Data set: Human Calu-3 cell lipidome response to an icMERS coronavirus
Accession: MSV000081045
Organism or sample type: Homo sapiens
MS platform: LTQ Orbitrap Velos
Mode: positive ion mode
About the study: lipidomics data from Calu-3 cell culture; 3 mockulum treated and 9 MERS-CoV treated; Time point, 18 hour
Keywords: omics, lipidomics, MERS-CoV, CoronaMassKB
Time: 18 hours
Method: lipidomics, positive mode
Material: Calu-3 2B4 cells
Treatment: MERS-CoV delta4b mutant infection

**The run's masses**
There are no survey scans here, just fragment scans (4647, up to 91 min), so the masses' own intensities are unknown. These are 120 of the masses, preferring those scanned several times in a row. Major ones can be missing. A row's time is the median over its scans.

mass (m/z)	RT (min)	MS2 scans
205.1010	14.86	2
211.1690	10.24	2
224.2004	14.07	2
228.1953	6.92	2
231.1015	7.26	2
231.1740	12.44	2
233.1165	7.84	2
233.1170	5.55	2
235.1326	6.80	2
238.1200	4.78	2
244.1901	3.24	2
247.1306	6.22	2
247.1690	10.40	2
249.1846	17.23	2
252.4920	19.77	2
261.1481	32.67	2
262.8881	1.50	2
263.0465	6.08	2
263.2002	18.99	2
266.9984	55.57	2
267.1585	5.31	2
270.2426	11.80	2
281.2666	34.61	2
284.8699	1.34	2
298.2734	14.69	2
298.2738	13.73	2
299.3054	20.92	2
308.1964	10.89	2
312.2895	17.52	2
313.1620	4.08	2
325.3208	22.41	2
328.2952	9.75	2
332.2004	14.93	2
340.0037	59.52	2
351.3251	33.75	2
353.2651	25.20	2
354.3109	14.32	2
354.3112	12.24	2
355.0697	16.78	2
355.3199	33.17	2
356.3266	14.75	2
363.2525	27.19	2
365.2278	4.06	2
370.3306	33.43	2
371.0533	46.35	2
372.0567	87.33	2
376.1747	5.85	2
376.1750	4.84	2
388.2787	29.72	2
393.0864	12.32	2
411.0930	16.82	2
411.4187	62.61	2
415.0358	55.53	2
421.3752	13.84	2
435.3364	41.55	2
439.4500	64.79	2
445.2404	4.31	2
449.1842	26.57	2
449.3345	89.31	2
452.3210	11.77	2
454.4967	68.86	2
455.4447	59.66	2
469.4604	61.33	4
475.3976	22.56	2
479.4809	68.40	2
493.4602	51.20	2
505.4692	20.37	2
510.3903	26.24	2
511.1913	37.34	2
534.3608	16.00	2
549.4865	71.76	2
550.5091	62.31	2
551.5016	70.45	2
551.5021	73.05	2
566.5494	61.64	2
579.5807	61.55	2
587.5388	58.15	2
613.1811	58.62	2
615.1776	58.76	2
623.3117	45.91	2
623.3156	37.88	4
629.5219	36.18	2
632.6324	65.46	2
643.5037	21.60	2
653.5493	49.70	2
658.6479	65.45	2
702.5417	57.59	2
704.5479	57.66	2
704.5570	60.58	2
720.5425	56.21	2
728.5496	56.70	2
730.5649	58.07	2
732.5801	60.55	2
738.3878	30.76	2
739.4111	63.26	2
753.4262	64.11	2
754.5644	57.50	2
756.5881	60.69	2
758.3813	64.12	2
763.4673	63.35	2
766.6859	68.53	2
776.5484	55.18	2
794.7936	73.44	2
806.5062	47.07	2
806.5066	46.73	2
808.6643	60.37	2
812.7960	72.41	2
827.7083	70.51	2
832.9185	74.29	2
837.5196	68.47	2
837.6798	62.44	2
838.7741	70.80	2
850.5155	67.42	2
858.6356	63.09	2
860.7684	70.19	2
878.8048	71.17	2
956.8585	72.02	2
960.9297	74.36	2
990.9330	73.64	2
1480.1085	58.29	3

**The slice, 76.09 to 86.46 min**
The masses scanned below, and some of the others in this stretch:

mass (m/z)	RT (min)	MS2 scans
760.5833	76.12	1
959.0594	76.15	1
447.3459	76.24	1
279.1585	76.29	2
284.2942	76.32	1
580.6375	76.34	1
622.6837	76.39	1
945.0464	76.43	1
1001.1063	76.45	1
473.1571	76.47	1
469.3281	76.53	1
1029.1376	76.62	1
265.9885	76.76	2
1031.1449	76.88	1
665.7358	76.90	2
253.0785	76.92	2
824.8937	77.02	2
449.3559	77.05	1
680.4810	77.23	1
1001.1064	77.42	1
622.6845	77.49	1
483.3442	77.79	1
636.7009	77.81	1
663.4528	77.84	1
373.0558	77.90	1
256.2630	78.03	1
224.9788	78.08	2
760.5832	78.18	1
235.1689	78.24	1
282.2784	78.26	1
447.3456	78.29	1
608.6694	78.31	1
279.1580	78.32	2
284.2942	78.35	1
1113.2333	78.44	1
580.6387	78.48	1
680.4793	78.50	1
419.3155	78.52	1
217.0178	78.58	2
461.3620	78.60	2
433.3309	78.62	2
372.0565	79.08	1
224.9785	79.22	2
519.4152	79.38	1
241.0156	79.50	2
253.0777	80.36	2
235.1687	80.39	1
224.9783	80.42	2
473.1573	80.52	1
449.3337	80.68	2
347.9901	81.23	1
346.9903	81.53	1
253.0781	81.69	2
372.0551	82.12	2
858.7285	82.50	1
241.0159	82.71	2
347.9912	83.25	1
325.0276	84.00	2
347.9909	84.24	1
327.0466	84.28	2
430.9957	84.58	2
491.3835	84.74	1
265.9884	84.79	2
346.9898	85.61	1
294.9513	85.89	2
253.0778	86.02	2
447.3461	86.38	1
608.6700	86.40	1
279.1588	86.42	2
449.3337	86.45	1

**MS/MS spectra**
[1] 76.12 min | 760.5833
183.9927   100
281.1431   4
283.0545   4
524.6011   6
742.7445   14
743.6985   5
The ion is C42H83NO8P+. Estimated probability 0.92. Class: Glycerophospholipids.
Fragment ions: 183.9927: C7H5O4P+•

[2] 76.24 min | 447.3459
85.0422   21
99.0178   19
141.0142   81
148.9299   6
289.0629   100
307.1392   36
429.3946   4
Tentative composition C28H47O4+. A better scan would help confirm this. Some main peaks are unassigned, so the spectrum may be mixed.

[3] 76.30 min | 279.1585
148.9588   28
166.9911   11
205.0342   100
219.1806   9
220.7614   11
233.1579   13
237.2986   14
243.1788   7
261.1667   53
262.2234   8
Tentative composition C16H23O4+. Some main peaks are unassigned, so the spectrum may be mixed.

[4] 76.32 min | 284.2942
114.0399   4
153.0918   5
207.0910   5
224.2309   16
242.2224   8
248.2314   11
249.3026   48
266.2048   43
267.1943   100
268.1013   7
Tentative composition C18H38NO+. Some main peaks are unassigned, so the spectrum may be mixed.

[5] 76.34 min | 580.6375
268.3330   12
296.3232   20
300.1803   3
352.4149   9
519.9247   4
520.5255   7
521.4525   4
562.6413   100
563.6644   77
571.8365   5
Likely inorganic or metal-containing ion. Estimated probability 0.65.

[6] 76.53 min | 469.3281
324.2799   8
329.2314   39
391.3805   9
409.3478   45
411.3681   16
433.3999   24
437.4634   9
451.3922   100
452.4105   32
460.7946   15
Tentative composition C28H46NaO4+. Another ion of the same compound would help confirm this.

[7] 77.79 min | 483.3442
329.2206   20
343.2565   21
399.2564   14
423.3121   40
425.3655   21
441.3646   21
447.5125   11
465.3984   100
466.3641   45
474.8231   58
Tentative composition C29H48NaO4+. Another ion of the same compound would help confirm this. Some main peaks are unassigned, so the spectrum may be mixed.

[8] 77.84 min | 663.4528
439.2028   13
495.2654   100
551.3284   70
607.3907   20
Tentatively Tris(2,4-di-tert-butylphenyl)phosphate, CC(C)(C)c1ccc(OP(=O)(Oc2ccc(C(C)(C)C)cc2C(C)(C)C)Oc2ccc(C(C)(C)C)cc2C(C)(C)C)c(C(C)(C)C)c1 (C42H63O4P, [M+H]+). Estimated probability 0.54. Class: Organic phosphoric acids and derivatives.
Fragment ions: 439.2028: C26H32O4P+; 495.2654: C30H40O4P+; 551.3284: C34H48O4P+; 607.3907: C38H56O4P+
Ranked candidates for C42H63O4P [M+H]+: 0.54 Tris(2,4-di-tert-butylphenyl)phosphate, CC(C)(C)c1ccc(OP(=O)(Oc2ccc(C(C)(C)C)cc2C(C)(C)C)Oc2ccc(C(C)(C)C)cc2C(C)(C)C)c(C(C)(C)C)c1; 0.04 tris(3,5-ditert-butylphenyl) phosphate, CC(C)(C)c1cc(OP(=O)(Oc2cc(C(C)(C)C)cc(C(C)(C)C)c2)Oc2cc(C(C)(C)C)cc(C(C)(C)C)c2)cc(C(C)(C)C)c1; 0.42 none of these

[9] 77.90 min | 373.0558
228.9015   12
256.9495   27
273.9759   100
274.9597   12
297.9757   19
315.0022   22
Likely inorganic or metal-containing ion. Estimated probability 0.80.

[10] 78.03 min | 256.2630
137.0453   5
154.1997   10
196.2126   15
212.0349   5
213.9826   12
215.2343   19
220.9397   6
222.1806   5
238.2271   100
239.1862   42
Tentative composition C16H34NO+.

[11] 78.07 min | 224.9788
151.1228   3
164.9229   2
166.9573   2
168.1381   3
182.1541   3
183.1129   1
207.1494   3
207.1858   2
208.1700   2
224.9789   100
Unknown.

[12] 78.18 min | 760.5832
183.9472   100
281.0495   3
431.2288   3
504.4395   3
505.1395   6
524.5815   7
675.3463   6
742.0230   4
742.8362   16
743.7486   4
The ion is C42H83NO8P+. A better scan would help confirm this. Some main peaks are unassigned, so the spectrum may be mixed.

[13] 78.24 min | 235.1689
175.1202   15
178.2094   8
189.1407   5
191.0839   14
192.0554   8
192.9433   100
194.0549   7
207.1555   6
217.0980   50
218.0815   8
Tentative composition C15H23O2+. A better scan would help confirm this. Some main peaks are unassigned, so the spectrum may be mixed.

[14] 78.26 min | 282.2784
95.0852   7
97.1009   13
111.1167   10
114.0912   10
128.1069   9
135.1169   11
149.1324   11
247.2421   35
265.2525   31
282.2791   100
Tentatively the lipid FA 18:1 amide (C18H35NO, [M+H]+). Estimated probability 0.61.
Fragment ions: 95.0852: C7H11+; 97.1009: C7H13+; 111.1167: C8H15+; 114.0912: C6H12NO+; 128.1069: C7H14NO+; 135.1169: C10H15+; 149.1324: C11H17+; 247.2421: C18H31+; 265.2525: C18H33O+; 282.2791: C18H36NO+ precursor

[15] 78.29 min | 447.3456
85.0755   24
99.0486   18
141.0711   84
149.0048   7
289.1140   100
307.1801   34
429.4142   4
Tentative composition C28H47O4+. A better scan would help confirm this. Some main peaks are unassigned, so the spectrum may be mixed.

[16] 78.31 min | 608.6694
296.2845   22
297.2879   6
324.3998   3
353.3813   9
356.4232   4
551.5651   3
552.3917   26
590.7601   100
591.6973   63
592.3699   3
Tentative composition C41H86NO+. A better scan would help confirm this.

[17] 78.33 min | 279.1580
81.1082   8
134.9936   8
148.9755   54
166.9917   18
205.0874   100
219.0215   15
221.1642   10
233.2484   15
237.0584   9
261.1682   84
The ion is C16H23O4+. A better scan would help confirm this. Some main peaks are unassigned, so the spectrum may be mixed.

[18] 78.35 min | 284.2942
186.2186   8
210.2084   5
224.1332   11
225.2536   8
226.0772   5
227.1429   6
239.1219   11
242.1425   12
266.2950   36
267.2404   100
Tentative composition C18H38NO+. Some main peaks are unassigned, so the spectrum may be mixed.

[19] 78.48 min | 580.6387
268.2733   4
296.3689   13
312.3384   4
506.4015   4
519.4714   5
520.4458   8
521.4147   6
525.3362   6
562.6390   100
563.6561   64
Tentative composition C39H82NO+. A better scan would help confirm this.

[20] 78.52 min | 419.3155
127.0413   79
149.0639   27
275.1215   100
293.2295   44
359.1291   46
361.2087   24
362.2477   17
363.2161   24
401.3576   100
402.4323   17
Tentative composition C26H43O4+. A better scan would help confirm this. Some main peaks are unassigned, so the spectrum may be mixed.

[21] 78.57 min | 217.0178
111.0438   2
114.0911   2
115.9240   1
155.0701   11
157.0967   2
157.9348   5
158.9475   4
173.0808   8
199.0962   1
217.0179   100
Fragments with one fitting formula: 111.0438 C6H7O2+.

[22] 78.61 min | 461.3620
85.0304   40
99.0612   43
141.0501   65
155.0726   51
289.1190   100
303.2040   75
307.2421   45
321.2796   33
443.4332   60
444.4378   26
Tentative composition C29H49O4+. A better scan would help confirm this. Some main peaks are unassigned, so the spectrum may be mixed.

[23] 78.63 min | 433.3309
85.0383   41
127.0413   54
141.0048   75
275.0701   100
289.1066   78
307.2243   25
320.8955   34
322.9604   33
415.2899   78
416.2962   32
Tentative composition C27H45O4+. A better scan would help confirm this. Some main peaks are unassigned, so the spectrum may be mixed.

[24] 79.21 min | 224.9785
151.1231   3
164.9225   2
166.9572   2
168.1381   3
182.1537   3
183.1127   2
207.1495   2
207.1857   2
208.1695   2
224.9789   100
No confident match or formula.

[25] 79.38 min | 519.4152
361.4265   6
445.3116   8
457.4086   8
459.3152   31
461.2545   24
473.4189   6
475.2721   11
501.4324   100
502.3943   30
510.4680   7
Tentative composition C31H55N2O4+. Some main peaks are unassigned, so the spectrum may be mixed.

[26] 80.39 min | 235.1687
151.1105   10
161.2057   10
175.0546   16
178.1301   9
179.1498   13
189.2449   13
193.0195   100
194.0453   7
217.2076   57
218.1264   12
Tentative composition C15H23O2+. A better scan would help confirm this. Some main peaks are unassigned, so the spectrum may be mixed.

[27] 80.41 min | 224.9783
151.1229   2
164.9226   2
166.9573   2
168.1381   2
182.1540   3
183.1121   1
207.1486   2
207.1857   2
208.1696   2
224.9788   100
Unassigned.

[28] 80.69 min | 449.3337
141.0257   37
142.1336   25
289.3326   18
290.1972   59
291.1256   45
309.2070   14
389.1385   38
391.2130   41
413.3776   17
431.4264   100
Fragments with one fitting formula: 142.1336 C7H16N3+.

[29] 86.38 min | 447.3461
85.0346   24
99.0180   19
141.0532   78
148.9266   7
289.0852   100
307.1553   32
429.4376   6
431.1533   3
Tentative composition C28H47O4+. A better scan would help confirm this. Some main peaks are unassigned, so the spectrum may be mixed.

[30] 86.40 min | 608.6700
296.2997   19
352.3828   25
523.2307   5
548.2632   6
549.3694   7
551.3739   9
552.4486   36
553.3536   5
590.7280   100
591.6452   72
Likely inorganic or metal-containing ion. Estimated probability 0.80.

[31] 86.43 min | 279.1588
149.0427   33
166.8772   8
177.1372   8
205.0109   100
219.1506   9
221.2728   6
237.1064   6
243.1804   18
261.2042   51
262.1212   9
The ion is C16H23O4+. A better scan would help confirm this. Some main peaks are unassigned, so the spectrum may be mixed.

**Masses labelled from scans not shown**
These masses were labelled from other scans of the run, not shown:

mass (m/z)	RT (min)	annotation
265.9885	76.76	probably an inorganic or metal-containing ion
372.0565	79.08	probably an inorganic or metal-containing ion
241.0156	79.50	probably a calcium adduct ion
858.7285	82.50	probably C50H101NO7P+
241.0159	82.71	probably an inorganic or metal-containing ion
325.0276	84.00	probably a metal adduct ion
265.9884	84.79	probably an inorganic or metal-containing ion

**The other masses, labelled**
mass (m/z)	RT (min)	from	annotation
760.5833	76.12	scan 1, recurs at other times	C42H83NO8P+ (perhaps background, or a peak's tail)
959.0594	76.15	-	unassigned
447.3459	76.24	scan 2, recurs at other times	tentatively C28H47O4+ (the spectrum may be mixed) (perhaps background, or a peak's tail)
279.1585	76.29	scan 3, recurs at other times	tentatively C16H23O4+ (the spectrum may be mixed) (perhaps background, or a peak's tail)
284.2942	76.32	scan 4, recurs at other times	tentatively C18H38NO+ (the spectrum may be mixed) (perhaps background, or a peak's tail)
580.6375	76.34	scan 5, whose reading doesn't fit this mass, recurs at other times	unassigned (perhaps background, or a peak's tail)
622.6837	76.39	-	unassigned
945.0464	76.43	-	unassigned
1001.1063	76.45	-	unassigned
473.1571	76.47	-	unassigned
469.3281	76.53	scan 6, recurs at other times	tentatively C28H46NaO4+ (perhaps background, or a peak's tail)
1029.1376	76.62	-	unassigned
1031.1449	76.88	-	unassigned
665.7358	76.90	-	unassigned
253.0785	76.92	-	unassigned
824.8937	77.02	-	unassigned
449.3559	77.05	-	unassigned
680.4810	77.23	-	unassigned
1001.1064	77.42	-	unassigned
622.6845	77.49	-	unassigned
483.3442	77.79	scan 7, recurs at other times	tentatively C29H48NaO4+ (the spectrum may be mixed) (perhaps background, or a peak's tail)
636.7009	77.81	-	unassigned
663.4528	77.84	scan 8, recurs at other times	tentatively Tris(2,4-di-tert-butylphenyl)phosphate, C42H63O4P [M+H]+, usually a lab contaminant (perhaps background, or a peak's tail)
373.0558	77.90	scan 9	probably an inorganic or metal-containing ion
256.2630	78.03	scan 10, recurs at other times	tentatively C16H34NO+ (perhaps background, or a peak's tail)
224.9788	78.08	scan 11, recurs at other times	unassigned (perhaps background, or a peak's tail)
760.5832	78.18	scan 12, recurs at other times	probably C42H83NO8P+ (the spectrum may be mixed) (perhaps background, or a peak's tail)
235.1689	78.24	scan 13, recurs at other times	tentatively C15H23O2+ (the spectrum may be mixed) (perhaps background, or a peak's tail)
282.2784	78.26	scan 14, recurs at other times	tentatively FA 18:1 amide, C18H35NO [M+H]+, usually a lab contaminant (perhaps background, or a peak's tail)
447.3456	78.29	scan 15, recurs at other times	tentatively C28H47O4+ (the spectrum may be mixed) (perhaps background, or a peak's tail)
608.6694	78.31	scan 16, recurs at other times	tentatively C41H86NO+ (perhaps background, or a peak's tail)
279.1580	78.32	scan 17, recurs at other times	probably C16H23O4+ (the spectrum may be mixed) (perhaps background, or a peak's tail)
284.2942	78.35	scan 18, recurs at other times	tentatively C18H38NO+ (the spectrum may be mixed) (perhaps background, or a peak's tail)
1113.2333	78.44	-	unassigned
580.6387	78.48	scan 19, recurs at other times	tentatively C39H82NO+ (perhaps background, or a peak's tail)
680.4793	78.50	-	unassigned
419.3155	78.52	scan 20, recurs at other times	tentatively C26H43O4+ (the spectrum may be mixed) (perhaps background, or a peak's tail)
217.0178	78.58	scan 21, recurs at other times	unassigned (perhaps background, or a peak's tail)
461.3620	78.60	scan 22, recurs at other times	tentatively C29H49O4+ (the spectrum may be mixed) (perhaps background, or a peak's tail)
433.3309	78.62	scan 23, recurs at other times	tentatively C27H45O4+ (the spectrum may be mixed) (perhaps background, or a peak's tail)
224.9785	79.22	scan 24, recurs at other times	unassigned (perhaps background, or a peak's tail)
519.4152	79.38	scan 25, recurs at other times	tentatively C31H55N2O4+ (the spectrum may be mixed) (perhaps background, or a peak's tail)
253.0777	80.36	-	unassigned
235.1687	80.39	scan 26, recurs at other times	tentatively C15H23O2+ (the spectrum may be mixed) (perhaps background, or a peak's tail)
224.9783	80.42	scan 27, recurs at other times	unassigned (perhaps background, or a peak's tail)
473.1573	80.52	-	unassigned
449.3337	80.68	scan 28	unassigned
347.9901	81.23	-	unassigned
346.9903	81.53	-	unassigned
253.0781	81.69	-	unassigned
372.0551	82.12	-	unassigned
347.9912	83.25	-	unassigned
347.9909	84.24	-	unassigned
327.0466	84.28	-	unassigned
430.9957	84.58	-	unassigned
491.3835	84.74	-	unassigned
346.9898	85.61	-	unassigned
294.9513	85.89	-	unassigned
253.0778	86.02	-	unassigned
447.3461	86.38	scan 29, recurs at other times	tentatively C28H47O4+ (the spectrum may be mixed) (perhaps background, or a peak's tail)
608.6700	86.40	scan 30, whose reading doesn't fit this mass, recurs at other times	unassigned (perhaps background, or a peak's tail)
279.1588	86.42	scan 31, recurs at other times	probably C16H23O4+ (the spectrum may be mixed) (perhaps background, or a peak's tail)
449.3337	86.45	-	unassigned